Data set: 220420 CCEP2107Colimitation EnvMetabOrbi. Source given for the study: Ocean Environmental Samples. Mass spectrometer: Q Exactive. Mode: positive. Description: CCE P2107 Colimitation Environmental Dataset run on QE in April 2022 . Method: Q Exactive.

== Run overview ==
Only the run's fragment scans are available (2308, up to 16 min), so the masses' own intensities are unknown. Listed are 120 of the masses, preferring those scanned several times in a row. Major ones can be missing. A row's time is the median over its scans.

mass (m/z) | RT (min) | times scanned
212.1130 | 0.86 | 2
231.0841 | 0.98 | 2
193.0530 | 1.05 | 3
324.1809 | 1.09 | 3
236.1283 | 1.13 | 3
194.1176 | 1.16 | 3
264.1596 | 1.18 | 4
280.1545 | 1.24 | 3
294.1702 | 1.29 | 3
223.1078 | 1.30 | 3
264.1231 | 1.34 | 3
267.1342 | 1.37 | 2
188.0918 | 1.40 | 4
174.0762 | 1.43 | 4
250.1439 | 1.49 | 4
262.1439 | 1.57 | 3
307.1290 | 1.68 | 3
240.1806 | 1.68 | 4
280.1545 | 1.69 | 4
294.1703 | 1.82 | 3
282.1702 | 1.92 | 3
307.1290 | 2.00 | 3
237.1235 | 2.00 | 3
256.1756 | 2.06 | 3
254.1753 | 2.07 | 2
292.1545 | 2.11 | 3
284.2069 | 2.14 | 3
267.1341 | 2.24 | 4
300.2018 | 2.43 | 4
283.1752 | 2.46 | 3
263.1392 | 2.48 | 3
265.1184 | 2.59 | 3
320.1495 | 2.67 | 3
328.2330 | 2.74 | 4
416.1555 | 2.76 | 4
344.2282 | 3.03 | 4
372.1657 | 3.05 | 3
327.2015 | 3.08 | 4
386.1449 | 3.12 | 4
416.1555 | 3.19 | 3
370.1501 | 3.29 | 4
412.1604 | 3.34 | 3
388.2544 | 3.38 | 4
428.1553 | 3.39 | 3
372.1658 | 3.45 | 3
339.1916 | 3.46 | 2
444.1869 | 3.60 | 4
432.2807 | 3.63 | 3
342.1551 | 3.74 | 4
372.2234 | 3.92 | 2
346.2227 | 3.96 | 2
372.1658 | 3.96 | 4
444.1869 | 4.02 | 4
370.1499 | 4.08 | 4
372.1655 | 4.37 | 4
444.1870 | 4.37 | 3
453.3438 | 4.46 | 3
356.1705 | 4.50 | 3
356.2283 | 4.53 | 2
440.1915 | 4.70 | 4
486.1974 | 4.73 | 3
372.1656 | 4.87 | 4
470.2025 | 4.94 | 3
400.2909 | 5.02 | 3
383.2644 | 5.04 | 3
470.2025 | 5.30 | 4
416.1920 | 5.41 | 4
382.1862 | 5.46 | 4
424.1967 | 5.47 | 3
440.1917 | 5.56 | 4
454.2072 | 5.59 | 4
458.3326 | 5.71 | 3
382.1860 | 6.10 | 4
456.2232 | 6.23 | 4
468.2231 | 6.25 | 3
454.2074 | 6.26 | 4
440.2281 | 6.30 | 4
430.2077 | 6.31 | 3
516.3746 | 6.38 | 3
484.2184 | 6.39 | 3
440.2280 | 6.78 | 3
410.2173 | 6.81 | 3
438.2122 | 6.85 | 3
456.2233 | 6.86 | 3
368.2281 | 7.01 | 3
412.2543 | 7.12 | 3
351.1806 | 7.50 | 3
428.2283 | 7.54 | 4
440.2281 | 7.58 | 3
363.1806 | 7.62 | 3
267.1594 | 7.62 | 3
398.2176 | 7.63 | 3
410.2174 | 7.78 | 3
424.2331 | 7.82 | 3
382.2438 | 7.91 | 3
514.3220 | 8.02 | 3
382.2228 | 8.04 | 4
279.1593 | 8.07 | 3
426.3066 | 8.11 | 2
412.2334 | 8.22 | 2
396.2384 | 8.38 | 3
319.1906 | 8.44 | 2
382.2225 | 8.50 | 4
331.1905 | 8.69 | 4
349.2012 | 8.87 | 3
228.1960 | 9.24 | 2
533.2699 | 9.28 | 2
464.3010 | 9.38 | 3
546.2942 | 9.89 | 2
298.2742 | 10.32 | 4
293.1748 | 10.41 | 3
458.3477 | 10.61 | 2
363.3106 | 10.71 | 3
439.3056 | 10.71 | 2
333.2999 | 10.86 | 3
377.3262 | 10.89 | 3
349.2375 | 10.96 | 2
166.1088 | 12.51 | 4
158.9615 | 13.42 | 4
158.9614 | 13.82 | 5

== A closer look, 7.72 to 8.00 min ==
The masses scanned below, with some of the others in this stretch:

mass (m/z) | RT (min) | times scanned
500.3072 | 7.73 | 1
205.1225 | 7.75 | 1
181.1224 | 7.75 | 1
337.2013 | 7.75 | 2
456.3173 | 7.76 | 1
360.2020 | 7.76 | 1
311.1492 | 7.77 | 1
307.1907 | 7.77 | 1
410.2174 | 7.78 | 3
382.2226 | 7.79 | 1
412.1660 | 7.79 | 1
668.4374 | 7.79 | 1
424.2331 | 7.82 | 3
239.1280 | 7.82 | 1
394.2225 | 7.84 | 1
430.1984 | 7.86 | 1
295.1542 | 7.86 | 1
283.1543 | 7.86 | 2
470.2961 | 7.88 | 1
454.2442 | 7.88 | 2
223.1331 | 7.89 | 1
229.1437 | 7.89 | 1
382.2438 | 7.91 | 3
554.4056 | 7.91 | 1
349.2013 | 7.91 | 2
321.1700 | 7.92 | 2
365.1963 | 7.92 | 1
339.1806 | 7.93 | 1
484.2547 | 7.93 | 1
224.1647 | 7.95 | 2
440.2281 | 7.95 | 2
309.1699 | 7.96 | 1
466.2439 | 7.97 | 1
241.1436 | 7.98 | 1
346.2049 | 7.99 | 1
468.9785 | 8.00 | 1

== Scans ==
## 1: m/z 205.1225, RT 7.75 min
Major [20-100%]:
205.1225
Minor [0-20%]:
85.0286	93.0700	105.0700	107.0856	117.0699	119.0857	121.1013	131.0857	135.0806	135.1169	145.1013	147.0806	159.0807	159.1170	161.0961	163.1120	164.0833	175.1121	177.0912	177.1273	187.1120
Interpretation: The ion is C13H17O2+.
Annotated peaks:
85.0286: C4H5O2+
93.0700: C7H9+
105.0700: C8H9+
107.0856: C8H11+ (loss of C5H6O2)
117.0699: C9H9+ (loss of C4H8O2)
119.0857: C9H11+ (loss of C4H6O2)
121.1013: C9H13+ (loss of C4H4O2)
131.0857: C10H11+ (loss of C3H6O2)
135.0806: C9H11O+ (loss of C4H6O)
135.1169: C10H15+ (loss of C3H2O2)
145.1013: C11H13+ (loss of C2H4O2)
147.0806: C10H11O+ (loss of C3H6O)
159.0807: C11H11O+ (loss of C2H6O)
159.1170: C12H15+ (loss of CH2O2)
161.0961: C11H13O+ (loss of C2H4O)
163.1120: C11H15O+ (loss of C2H2O)
175.1121: C12H15O+ (loss of CH2O)
177.0912: C11H13O2+ (loss of C2H4)
177.1273: C12H17O+ (loss of CO)
187.1120: C13H15O+ (loss of H2O)
205.1225: precursor

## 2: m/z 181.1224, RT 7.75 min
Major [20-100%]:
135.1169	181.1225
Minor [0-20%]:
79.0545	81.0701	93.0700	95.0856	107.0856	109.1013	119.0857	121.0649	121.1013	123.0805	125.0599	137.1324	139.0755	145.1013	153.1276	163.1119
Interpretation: Neutral formula C11H16O2 ([M+H]+); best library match Dihydroactinidiolide, SMILES CC1(C)CCCC2(C)OC(=O)C=C12.
Annotated peaks:
79.0545: C6H7+
81.0701: C6H9+
93.0700: C7H9+ (loss of C4H8O2)
95.0856: C7H11+ (loss of C4H6O2)
107.0856: C8H11+ (loss of C3H6O2)
109.1013: C8H13+ (loss of C3H4O2)
119.0857: C9H11+ (loss of C2H6O2)
121.0649: C8H9O+ (loss of C3H8O)
121.1013: C9H13+ (loss of C2H4O2)
123.0805: C8H11O+ (loss of C3H6O)
125.0599: C7H9O2+ (loss of C4H8)
135.1169: C10H15+ (loss of CH2O2)
137.1324: C10H17+ (loss of CO2)
139.0755: C8H11O2+ (loss of C3H6)
145.1013: C11H13+ (loss of 2 H2O)
153.1276: C10H17O+ (loss of CO)
163.1119: C11H15O+ (loss of H2O)
181.1225: precursor

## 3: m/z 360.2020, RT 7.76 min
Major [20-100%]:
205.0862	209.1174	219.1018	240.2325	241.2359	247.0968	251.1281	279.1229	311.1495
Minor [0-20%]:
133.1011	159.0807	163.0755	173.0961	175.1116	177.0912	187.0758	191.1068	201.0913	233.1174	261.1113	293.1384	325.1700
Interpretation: Reads as calcium adduct ion (CaC12H33N4O4Na+).

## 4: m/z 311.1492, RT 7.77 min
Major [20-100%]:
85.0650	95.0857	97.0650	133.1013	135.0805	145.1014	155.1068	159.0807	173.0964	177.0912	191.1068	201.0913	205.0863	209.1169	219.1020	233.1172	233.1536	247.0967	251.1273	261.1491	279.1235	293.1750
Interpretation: Likely formula C16H22O6 ([M+H]+, ion C16H23O6+).
Possible structures for C16H22O6 [M+H]+ (probability):
0.13 COC(=O)CCc1oc(CCCC(C)=O)c(C)c1C(=O)OC
0.03 trimethyl 6,7-dimethylidenecyclooctane-1,1,4-tricarboxylate, C=C1CC(C(=O)OC)CCC(C(=O)OC)(C(=O)OC)CC1=C
0.84 none of these
Annotated peaks:
85.0650: C5H9O+
95.0857: C7H11+
97.0650: C6H9O+
133.1013: C10H13+
135.0805: C9H11O+
145.1014: C11H13+
155.1068: C9H15O2+
159.0807: C11H11O+
173.0964: C12H13O+
177.0912: C11H13O2+
191.1068: C12H15O2+
201.0913: C13H13O2+
205.0863: C12H13O3+
209.1169: C12H17O3+
219.1020: C13H15O3+ (loss of C3H8O3)
233.1172: C14H17O3+ (loss of C2H6O3)
233.1536: C15H21O2+ (loss of CH2O4)
247.0967: C14H15O4+
251.1273: C14H19O4+ (loss of C2H4O2)
279.1235: C15H19O5+ (loss of CH4O)

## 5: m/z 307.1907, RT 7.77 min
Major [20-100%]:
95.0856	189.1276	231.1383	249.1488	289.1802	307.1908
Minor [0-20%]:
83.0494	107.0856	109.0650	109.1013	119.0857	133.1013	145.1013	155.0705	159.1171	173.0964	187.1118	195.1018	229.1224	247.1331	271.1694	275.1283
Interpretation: The ion is C18H27O4+.
Annotated peaks:
83.0494: C5H7O+
95.0856: C7H11+
107.0856: C8H11+
109.0650: C7H9O+
109.1013: C8H13+
119.0857: C9H11+
133.1013: C10H13+
145.1013: C11H13+
155.0705: C8H11O3+
159.1171: C12H15+
173.0964: C12H13O+
187.1118: C13H15O+
189.1276: C13H17O+
195.1018: C11H15O3+
229.1224: C15H17O2+
231.1383: C15H19O2+ (loss of C3H8O2)
247.1331: C15H19O3+ (loss of C3H8O)
249.1488: C15H21O3+ (loss of C3H6O)
271.1694: C18H23O2+ (loss of 2 H2O)
289.1802: C18H25O3+ (loss of H2O)
307.1908: precursor

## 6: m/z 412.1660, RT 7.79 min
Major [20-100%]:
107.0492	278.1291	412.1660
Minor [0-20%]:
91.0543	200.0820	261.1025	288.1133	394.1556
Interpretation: [M+H]+ of Coelenteramide (C25H21N3O3); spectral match. OC(Cc1ccc(O)cc1)=Nc1ncc(-c2ccc(O)cc2)nc1Cc1ccccc1.
Annotated peaks:
91.0543: C7H7+ benzyl/tropylium
107.0492: C7H7O+ hydroxybenzyl
200.0820: C11H10N3O+
261.1025: C17H13N2O+ (piece *c1ncc(-c2ccc(O)cc2)nc1Cc1ccccc1)
278.1291: C17H16N3O+
288.1133: C18H14N3O+
394.1556: C25H20N3O2+ (loss of H2O)
412.1660: precursor

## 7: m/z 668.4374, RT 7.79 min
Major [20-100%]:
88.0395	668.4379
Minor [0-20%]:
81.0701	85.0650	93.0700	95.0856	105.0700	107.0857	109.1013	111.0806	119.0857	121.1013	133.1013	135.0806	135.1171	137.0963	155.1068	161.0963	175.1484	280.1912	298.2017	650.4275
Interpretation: The ion is C36H62NO10+.
Annotated peaks:
81.0701: C6H9+
85.0650: C5H9O+
88.0395: C3H6NO2+
93.0700: C7H9+
95.0856: C7H11+
105.0700: C8H9+
107.0857: C8H11+
109.1013: C8H13+
111.0806: C7H11O+
119.0857: C9H11+
121.1013: C9H13+
133.1013: C10H13+
135.0806: C9H11O+
135.1171: C10H15+
137.0963: C9H13O+
155.1068: C9H15O2+
161.0963: C11H13O+
175.1484: C13H19+
280.1912: C16H26NO3+
298.2017: C16H28NO4+
650.4275: C36H60NO9+ (loss of H2O)
668.4379: precursor

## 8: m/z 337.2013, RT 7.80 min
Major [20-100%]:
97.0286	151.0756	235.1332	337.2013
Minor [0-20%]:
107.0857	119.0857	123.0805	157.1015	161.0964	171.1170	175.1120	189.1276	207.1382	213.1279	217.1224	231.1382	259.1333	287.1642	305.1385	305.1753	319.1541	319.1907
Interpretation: The ion is C19H29O5+.
Annotated peaks:
97.0286: C5H5O2+
107.0857: C8H11+
119.0857: C9H11+
123.0805: C8H11O+
151.0756: C9H11O2+
157.1015: C12H13+
161.0964: C11H13O+
171.1170: C13H15+
175.1120: C12H15O+
189.1276: C13H17O+
207.1382: C13H19O2+
217.1224: C14H17O2+
231.1382: C15H19O2+
235.1332: C14H19O3+
259.1333: C16H19O3+
287.1642: C18H23O3+
305.1753: C18H25O4+ (loss of CH4O)
319.1907: C19H27O4+ (loss of H2O)
337.2013: precursor

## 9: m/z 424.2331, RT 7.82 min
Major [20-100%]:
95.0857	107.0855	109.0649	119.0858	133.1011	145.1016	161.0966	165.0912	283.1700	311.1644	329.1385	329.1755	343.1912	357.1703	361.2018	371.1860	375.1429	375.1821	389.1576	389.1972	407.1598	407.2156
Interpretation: Likely formula C22H30O7 ([M+NH4]+, ion C22H34NO7+).
Annotated peaks:
95.0857: C7H11+
107.0855: C8H11+
109.0649: C7H9O+
119.0858: C9H11+
133.1011: C10H13+
145.1016: C11H13+
161.0966: C11H13O+
165.0912: C10H13O2+
283.1700: C19H23O2+
311.1644: C20H23O3+
329.1385: C19H21O5+
329.1755: C20H25O4+
343.1912: C21H27O4+
357.1703: C21H25O5+
361.2018: C21H29O5+ (loss of CH5NO2)
371.1860: C22H27O5+ (loss of 2 H2O + NH3)
389.1972: C22H29O6+ (loss of H2O + NH3)

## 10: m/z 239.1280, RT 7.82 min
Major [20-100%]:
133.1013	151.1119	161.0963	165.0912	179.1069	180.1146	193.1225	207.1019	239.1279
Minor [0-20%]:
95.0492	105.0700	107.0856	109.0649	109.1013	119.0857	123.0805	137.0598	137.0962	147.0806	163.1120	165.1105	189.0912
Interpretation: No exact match. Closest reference: Methyl jasmonate, CCC=CCC1C(=O)CCC1CC(=O)OC ([M+H]+ 225.1485), shifted by +13.9793 (+O -H2). That gives C13H18O4 ([M+H]+). The link is tentative.
Annotated peaks:
95.0492: C6H7O+
105.0700: C8H9+
107.0856: C8H11+
109.0649: C7H9O+
109.1013: C8H13+
119.0857: C9H11+
123.0805: C8H11O+
133.1013: C10H13+
137.0598: C8H9O2+
137.0962: C9H13O+
147.0806: C10H11O+ (loss of C3H8O3)
151.1119: C10H15O+ (loss of C3H4O3)
161.0963: C11H13O+ (loss of C2H6O3)
163.1120: C11H15O+ (loss of C2H4O3)
165.0912: C10H13O2+ (loss of C3H6O2)
179.1069: C11H15O2+ (loss of C2H4O2)
189.0912: C12H13O2+
193.1225: C12H17O2+ (loss of CH2O2)
207.1019: C12H15O3+ (loss of CH4O)
239.1279: precursor

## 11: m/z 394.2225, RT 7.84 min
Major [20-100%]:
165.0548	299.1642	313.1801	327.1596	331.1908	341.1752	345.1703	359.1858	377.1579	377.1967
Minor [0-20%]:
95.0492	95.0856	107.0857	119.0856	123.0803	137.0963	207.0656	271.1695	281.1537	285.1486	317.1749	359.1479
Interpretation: Likely formula C21H28O6 ([M+NH4]+, ion C21H32NO6+).
Annotated peaks:
95.0492: C6H7O+
95.0856: C7H11+
107.0857: C8H11+
119.0856: C9H11+
123.0803: C8H11O+
137.0963: C9H13O+
165.0548: C9H9O3+
207.0656: C11H11O4+
271.1695: C18H23O2+
281.1537: C19H21O2+
285.1486: C18H21O3+
299.1642: C19H23O3+
313.1801: C20H25O3+
317.1749: C19H25O4+ (loss of C2H7NO2)
327.1596: C20H23O4+
331.1908: C20H27O4+ (loss of CH5NO2)
341.1752: C21H25O4+ (loss of 2 H2O + NH3)
345.1703: C20H25O5+
359.1858: C21H27O5+ (loss of H2O + NH3)
377.1967: C21H29O6+ (loss of NH3)

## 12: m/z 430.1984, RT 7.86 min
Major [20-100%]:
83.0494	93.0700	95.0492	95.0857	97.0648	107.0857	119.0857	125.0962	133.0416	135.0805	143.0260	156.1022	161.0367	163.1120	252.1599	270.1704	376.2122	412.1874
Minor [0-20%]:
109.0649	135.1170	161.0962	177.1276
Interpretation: Tentative formulas, best first: C21H33ClNO6+, score 0.13. Losses from the precursor: H2O to 412.1874. By mass alone: 163.1120 C11H15O+, 156.1022 C8H14NO2+, 135.1170 C10H15+, 135.0805 C9H11O+, 125.0962 C8H13O+, 119.0857 C9H11+, 109.0649 C7H9O+, 107.0857 C8H11+, 97.0648 C6H9O+, 95.0857 C7H11+, 95.0492 C6H7O+, 93.0700 C7H9+, 83.0494 C5H7O+.

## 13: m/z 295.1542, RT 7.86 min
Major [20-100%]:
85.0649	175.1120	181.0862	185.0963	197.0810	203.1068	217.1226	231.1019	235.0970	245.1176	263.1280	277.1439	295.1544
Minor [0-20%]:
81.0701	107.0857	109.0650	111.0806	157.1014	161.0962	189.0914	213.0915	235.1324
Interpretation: Likely formula C16H22O5 ([M+H]+, ion C16H23O5+).
Possible structures for C16H22O5 [M+H]+ (probability):
0.25 COC1=C(OC)C(=O)C(CC=C(C)CCCO)=C(C)C1=O
0.75 none of these
Annotated peaks:
81.0701: C6H9+
85.0649: C5H9O+
107.0857: C8H11+
109.0650: C7H9O+
111.0806: C7H11O+
157.1014: C12H13+
161.0962: C11H13O+
175.1120: C12H15O+
181.0862: C10H13O3+
185.0963: C13H13O+
189.0914: C12H13O2+
197.0810: C10H13O4+ (loss of C6H10O)
203.1068: C13H15O2+ (loss of C3H8O3)
213.0915: C14H13O2+
217.1226: C14H17O2+ (loss of C2H6O3)
231.1019: C14H15O3+
235.0970: C13H15O4+ (loss of C3H8O)
235.1324: C14H19O3+ (loss of C2H4O2)
245.1176: C15H17O3+
263.1280: C15H19O4+ (loss of CH4O)
277.1439: C16H21O4+ (loss of H2O)
295.1544: precursor

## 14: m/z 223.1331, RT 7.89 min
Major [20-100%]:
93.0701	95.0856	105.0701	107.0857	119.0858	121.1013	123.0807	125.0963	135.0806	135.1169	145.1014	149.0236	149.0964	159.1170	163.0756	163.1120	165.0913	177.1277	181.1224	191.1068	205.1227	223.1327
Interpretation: The ion is C13H19O3+.
Annotated peaks:
93.0701: C7H9+
95.0856: C7H11+
105.0701: C8H9+
107.0857: C8H11+
119.0858: C9H11+
121.1013: C9H13+
123.0807: C8H11O+
125.0963: C8H13O+ (loss of C5H6O2)
135.0806: C9H11O+ (loss of C4H8O2)
135.1169: C10H15+ (loss of C3H4O3)
145.1014: C11H13+ (loss of C2H6O3)
149.0964: C10H13O+ (loss of C3H6O2)
159.1170: C12H15+ (loss of CH2O2 + H2O)
163.0756: C10H11O2+ (loss of C3H8O)
163.1120: C11H15O+ (loss of C2H4O2)
165.0913: C10H13O2+ (loss of C3H6O)
177.1277: C12H17O+ (loss of CH2O2)
181.1224: C11H17O2+ (loss of C2H2O)
191.1068: C12H15O2+ (loss of CH4O)
205.1227: C13H17O2+ (loss of H2O)
223.1327: precursor

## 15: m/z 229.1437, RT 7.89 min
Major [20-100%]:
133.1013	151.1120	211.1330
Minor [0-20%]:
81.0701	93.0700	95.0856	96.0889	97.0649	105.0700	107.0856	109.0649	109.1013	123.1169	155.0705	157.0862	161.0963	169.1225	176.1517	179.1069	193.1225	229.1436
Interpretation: Likely formula C12H20O4 ([M+H]+, ion C12H21O4+).
Annotated peaks:
81.0701: C6H9+
93.0700: C7H9+
95.0856: C7H11+
97.0649: C6H9O+
105.0700: C8H9+
107.0856: C8H11+
109.0649: C7H9O+
109.1013: C8H13+
123.1169: C9H15+
133.1013: C10H13+
151.1120: C10H15O+ (loss of C2H6O3)
155.0705: C8H11O3+ (loss of C4H10O)
157.0862: C8H13O3+ (loss of C4H8O)
161.0963: C11H13O+
169.1225: C10H17O2+ (loss of C2H4O2)
179.1069: C11H15O2+
193.1225: C12H17O2+ (loss of 2 H2O)
211.1330: C12H19O3+ (loss of H2O)
229.1436: precursor

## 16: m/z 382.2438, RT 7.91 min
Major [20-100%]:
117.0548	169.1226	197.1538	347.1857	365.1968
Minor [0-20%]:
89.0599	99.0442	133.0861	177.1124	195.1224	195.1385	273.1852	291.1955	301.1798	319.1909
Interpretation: Likely formula C17H32O8 ([M+NH4]+, ion C17H36NO8+). This scan alone may not settle the call.
Annotated peaks:
89.0599: C4H9O2+
99.0442: C5H7O2+
117.0548: C5H9O3+
133.0861: C6H13O3+
169.1226: C10H17O2+
177.1124: C8H17O4+
195.1224: C8H19O5+
195.1385: C12H19O2+
197.1538: C12H21O2+

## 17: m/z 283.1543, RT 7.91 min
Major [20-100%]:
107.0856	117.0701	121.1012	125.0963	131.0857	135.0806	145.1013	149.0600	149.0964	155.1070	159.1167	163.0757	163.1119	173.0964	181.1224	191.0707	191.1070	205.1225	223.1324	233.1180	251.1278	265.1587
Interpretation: Likely formula C15H22O5 ([M+H]+, ion C15H23O5+).
Annotated peaks:
107.0856: C8H11+
117.0701: C9H9+
121.1012: C9H13+
125.0963: C8H13O+
131.0857: C10H11+
135.0806: C9H11O+
145.1013: C11H13+
149.0600: C9H9O2+
149.0964: C10H13O+
155.1070: C9H15O2+
159.1167: C12H15+
163.0757: C10H11O2+
163.1119: C11H15O+
173.0964: C12H13O+
181.1224: C11H17O2+
191.1070: C12H15O2+ (loss of C3H8O3)
205.1225: C13H17O2+ (loss of C2H6O3)
223.1324: C13H19O3+ (loss of C2H4O2)
233.1180: C14H17O3+
251.1278: C14H19O4+ (loss of CH4O)

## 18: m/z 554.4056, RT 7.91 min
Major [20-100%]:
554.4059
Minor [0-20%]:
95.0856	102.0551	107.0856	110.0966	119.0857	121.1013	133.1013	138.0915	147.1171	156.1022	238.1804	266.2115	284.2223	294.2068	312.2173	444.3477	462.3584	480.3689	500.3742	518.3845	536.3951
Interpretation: Likely formula C31H55NO7 ([M+H]+, ion C31H56NO7+).
Annotated peaks:
95.0856: C7H11+
102.0551: C4H8NO2+
107.0856: C8H11+
110.0966: C7H12N+
119.0857: C9H11+
121.1013: C9H13+
133.1013: C10H13+
138.0915: C8H12NO+
147.1171: C11H15+
156.1022: C8H14NO2+
238.1804: C14H24NO2+
266.2115: C16H28NO2+
284.2223: C16H30NO3+
294.2068: C17H28NO3+
312.2173: C17H30NO4+
444.3477: C28H46NO3+
462.3584: C28H48NO4+ (loss of C3H8O3)
480.3689: C28H50NO5+ (loss of C3H6O2)
500.3742: C31H50NO4+ (loss of 3 H2O)
518.3845: C31H52NO5+ (loss of 2 H2O)
536.3951: C31H54NO6+ (loss of H2O)
554.4059: precursor

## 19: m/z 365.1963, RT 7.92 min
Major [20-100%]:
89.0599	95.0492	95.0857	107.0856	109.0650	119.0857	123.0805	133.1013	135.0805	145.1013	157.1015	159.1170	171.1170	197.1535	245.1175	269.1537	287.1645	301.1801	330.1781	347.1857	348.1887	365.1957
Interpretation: The ion is C20H29O6+.
Annotated peaks:
89.0599: C4H9O2+
95.0492: C6H7O+
95.0857: C7H11+
107.0856: C8H11+
109.0650: C7H9O+
119.0857: C9H11+
123.0805: C8H11O+
133.1013: C10H13+
135.0805: C9H11O+
145.1013: C11H13+
157.1015: C12H13+
159.1170: C12H15+
171.1170: C13H15+
197.1535: C12H21O2+
245.1175: C15H17O3+
269.1537: C18H21O2+
287.1645: C18H23O3+ (loss of C2H6O3)
301.1801: C19H25O3+ (loss of CH2O2 + H2O)
347.1857: C20H27O5+ (loss of H2O)
365.1957: precursor

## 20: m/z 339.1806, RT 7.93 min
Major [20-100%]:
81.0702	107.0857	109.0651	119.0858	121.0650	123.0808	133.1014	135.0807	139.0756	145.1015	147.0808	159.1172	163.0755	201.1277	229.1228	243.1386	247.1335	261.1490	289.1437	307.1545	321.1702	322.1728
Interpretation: The ion is C18H27O6+.
Annotated peaks:
81.0702: C6H9+
107.0857: C8H11+
109.0651: C7H9O+
119.0858: C9H11+
121.0650: C8H9O+
123.0808: C8H11O+
133.1014: C10H13+
135.0807: C9H11O+
139.0756: C8H11O2+
145.1015: C11H13+
147.0808: C10H11O+
159.1172: C12H15+
163.0755: C10H11O2+
201.1277: C14H17O+
229.1228: C15H17O2+
243.1386: C16H19O2+
247.1335: C15H19O3+ (loss of C3H8O3)
261.1490: C16H21O3+ (loss of C2H6O3)
289.1437: C17H21O4+
307.1545: C17H23O5+ (loss of CH4O)
321.1702: C18H25O5+ (loss of H2O)

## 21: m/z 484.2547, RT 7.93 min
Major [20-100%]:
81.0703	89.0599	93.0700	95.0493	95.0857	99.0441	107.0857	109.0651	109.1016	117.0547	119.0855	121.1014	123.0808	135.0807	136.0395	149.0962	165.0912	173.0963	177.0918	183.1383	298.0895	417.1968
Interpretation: Ion formula probably C24H38NO9+.
Annotated peaks:
81.0703: C6H9+
89.0599: C4H9O2+
93.0700: C7H9+
95.0493: C6H7O+
95.0857: C7H11+
99.0441: C5H7O2+
107.0857: C8H11+
109.0651: C7H9O+
109.1016: C8H13+
117.0547: C5H9O3+
119.0855: C9H11+
121.1014: C9H13+
123.0808: C8H11O+
135.0807: C9H11O+
149.0962: C10H13O+
165.0912: C10H13O2+
173.0963: C12H13O+
177.0918: C11H13O2+
183.1383: C11H19O2+

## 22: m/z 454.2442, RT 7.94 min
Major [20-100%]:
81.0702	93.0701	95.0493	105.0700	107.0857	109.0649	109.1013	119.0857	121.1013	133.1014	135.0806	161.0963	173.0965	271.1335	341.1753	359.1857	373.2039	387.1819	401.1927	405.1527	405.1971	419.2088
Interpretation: Likely formula C23H32O8 ([M+NH4]+, ion C23H36NO8+).
Annotated peaks:
81.0702: C6H9+
93.0701: C7H9+
95.0493: C6H7O+
105.0700: C8H9+
107.0857: C8H11+
109.0649: C7H9O+
109.1013: C8H13+
119.0857: C9H11+
121.1013: C9H13+
133.1014: C10H13+
135.0806: C9H11O+
161.0963: C11H13O+
173.0965: C12H13O+
341.1753: C21H25O4+
359.1857: C21H27O5+
387.1819: C22H27O6+

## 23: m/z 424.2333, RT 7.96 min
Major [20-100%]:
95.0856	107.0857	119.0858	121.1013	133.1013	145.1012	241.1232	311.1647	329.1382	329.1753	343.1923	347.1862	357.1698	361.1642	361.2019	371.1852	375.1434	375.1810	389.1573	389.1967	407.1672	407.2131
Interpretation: Likely formula C22H30O7 ([M+NH4]+, ion C22H34NO7+). This scan alone may not settle the call.
Annotated peaks:
95.0856: C7H11+
107.0857: C8H11+
119.0858: C9H11+
121.1013: C9H13+
133.1013: C10H13+
145.1012: C11H13+
311.1647: C20H23O3+
329.1382: C19H21O5+
329.1753: C20H25O4+
347.1862: C20H27O5+ (loss of C2H7NO2)
357.1698: C21H25O5+
361.1642: C20H25O6+
361.2019: C21H29O5+ (loss of CH5NO2)
371.1852: C22H27O5+ (loss of 2 H2O + NH3)
375.1810: C21H27O6+
389.1967: C22H29O6+ (loss of H2O + NH3)

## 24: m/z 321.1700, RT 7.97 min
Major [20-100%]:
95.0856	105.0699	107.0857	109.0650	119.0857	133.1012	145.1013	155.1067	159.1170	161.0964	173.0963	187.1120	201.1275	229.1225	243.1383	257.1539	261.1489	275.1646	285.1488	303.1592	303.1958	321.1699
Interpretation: The ion is C18H25O5+.
Annotated peaks:
95.0856: C7H11+
105.0699: C8H9+
107.0857: C8H11+
109.0650: C7H9O+
119.0857: C9H11+
133.1012: C10H13+
145.1013: C11H13+
155.1067: C9H15O2+
159.1170: C12H15+
161.0964: C11H13O+
173.0963: C12H13O+
187.1120: C13H15O+
201.1275: C14H17O+
229.1225: C15H17O2+ (loss of C3H8O3)
243.1383: C16H19O2+ (loss of C2H6O3)
257.1539: C17H21O2+ (loss of CH2O2 + H2O)
261.1489: C16H21O3+ (loss of C2H4O2)
275.1646: C17H23O3+ (loss of CH2O2)
285.1488: C18H21O3+ (loss of 2 H2O)
303.1592: C18H23O4+ (loss of H2O)
321.1699: precursor

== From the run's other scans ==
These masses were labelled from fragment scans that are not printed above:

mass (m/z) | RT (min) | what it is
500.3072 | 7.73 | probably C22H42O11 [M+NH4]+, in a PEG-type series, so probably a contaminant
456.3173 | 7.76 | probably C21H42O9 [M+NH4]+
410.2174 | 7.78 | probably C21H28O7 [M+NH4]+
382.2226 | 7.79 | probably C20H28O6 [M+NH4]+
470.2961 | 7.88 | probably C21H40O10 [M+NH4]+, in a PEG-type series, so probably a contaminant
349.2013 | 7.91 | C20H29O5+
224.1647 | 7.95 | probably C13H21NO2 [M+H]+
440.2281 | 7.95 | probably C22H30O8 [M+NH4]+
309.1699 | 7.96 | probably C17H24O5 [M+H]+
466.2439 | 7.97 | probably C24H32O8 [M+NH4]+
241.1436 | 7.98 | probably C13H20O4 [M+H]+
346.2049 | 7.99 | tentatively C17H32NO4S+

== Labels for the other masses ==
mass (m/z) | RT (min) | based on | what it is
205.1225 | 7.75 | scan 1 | C13H17O2+
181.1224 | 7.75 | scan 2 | putatively Dihydroactinidiolide, C11H16O2 [M+H]+
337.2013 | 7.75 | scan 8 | C19H29O5+
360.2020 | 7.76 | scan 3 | probably a calcium adduct ion
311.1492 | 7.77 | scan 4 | probably C16H22O6 [M+H]+
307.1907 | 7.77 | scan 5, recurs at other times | C18H27O4+ (perhaps background, or a peak's tail)
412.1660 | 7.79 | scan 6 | putatively Coelenteramide, C25H21N3O3 [M+H]+
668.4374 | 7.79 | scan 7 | C36H62NO10+
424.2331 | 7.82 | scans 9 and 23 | probably C22H30O7 [M+NH4]+
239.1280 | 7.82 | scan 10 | probably C13H18O4 [M+H]+
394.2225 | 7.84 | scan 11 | probably C21H28O6 [M+NH4]+
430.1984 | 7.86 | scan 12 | no label
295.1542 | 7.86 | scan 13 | probably C16H22O5 [M+H]+
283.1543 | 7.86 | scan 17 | probably C15H22O5 [M+H]+
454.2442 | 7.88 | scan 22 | probably C23H32O8 [M+NH4]+
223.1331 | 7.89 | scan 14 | C13H19O3+
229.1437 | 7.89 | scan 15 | probably C12H20O4 [M+H]+
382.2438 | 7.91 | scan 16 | probably C17H32O8 [M+NH4]+, in a PEG-type series, so probably a contaminant
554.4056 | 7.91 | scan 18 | probably C31H55NO7 [M+H]+
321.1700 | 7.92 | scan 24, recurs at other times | C18H25O5+ (perhaps background, or a peak's tail)
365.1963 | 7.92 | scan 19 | C20H29O6+
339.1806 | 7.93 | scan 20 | C18H27O6+
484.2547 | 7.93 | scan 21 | tentatively C24H38NO9+
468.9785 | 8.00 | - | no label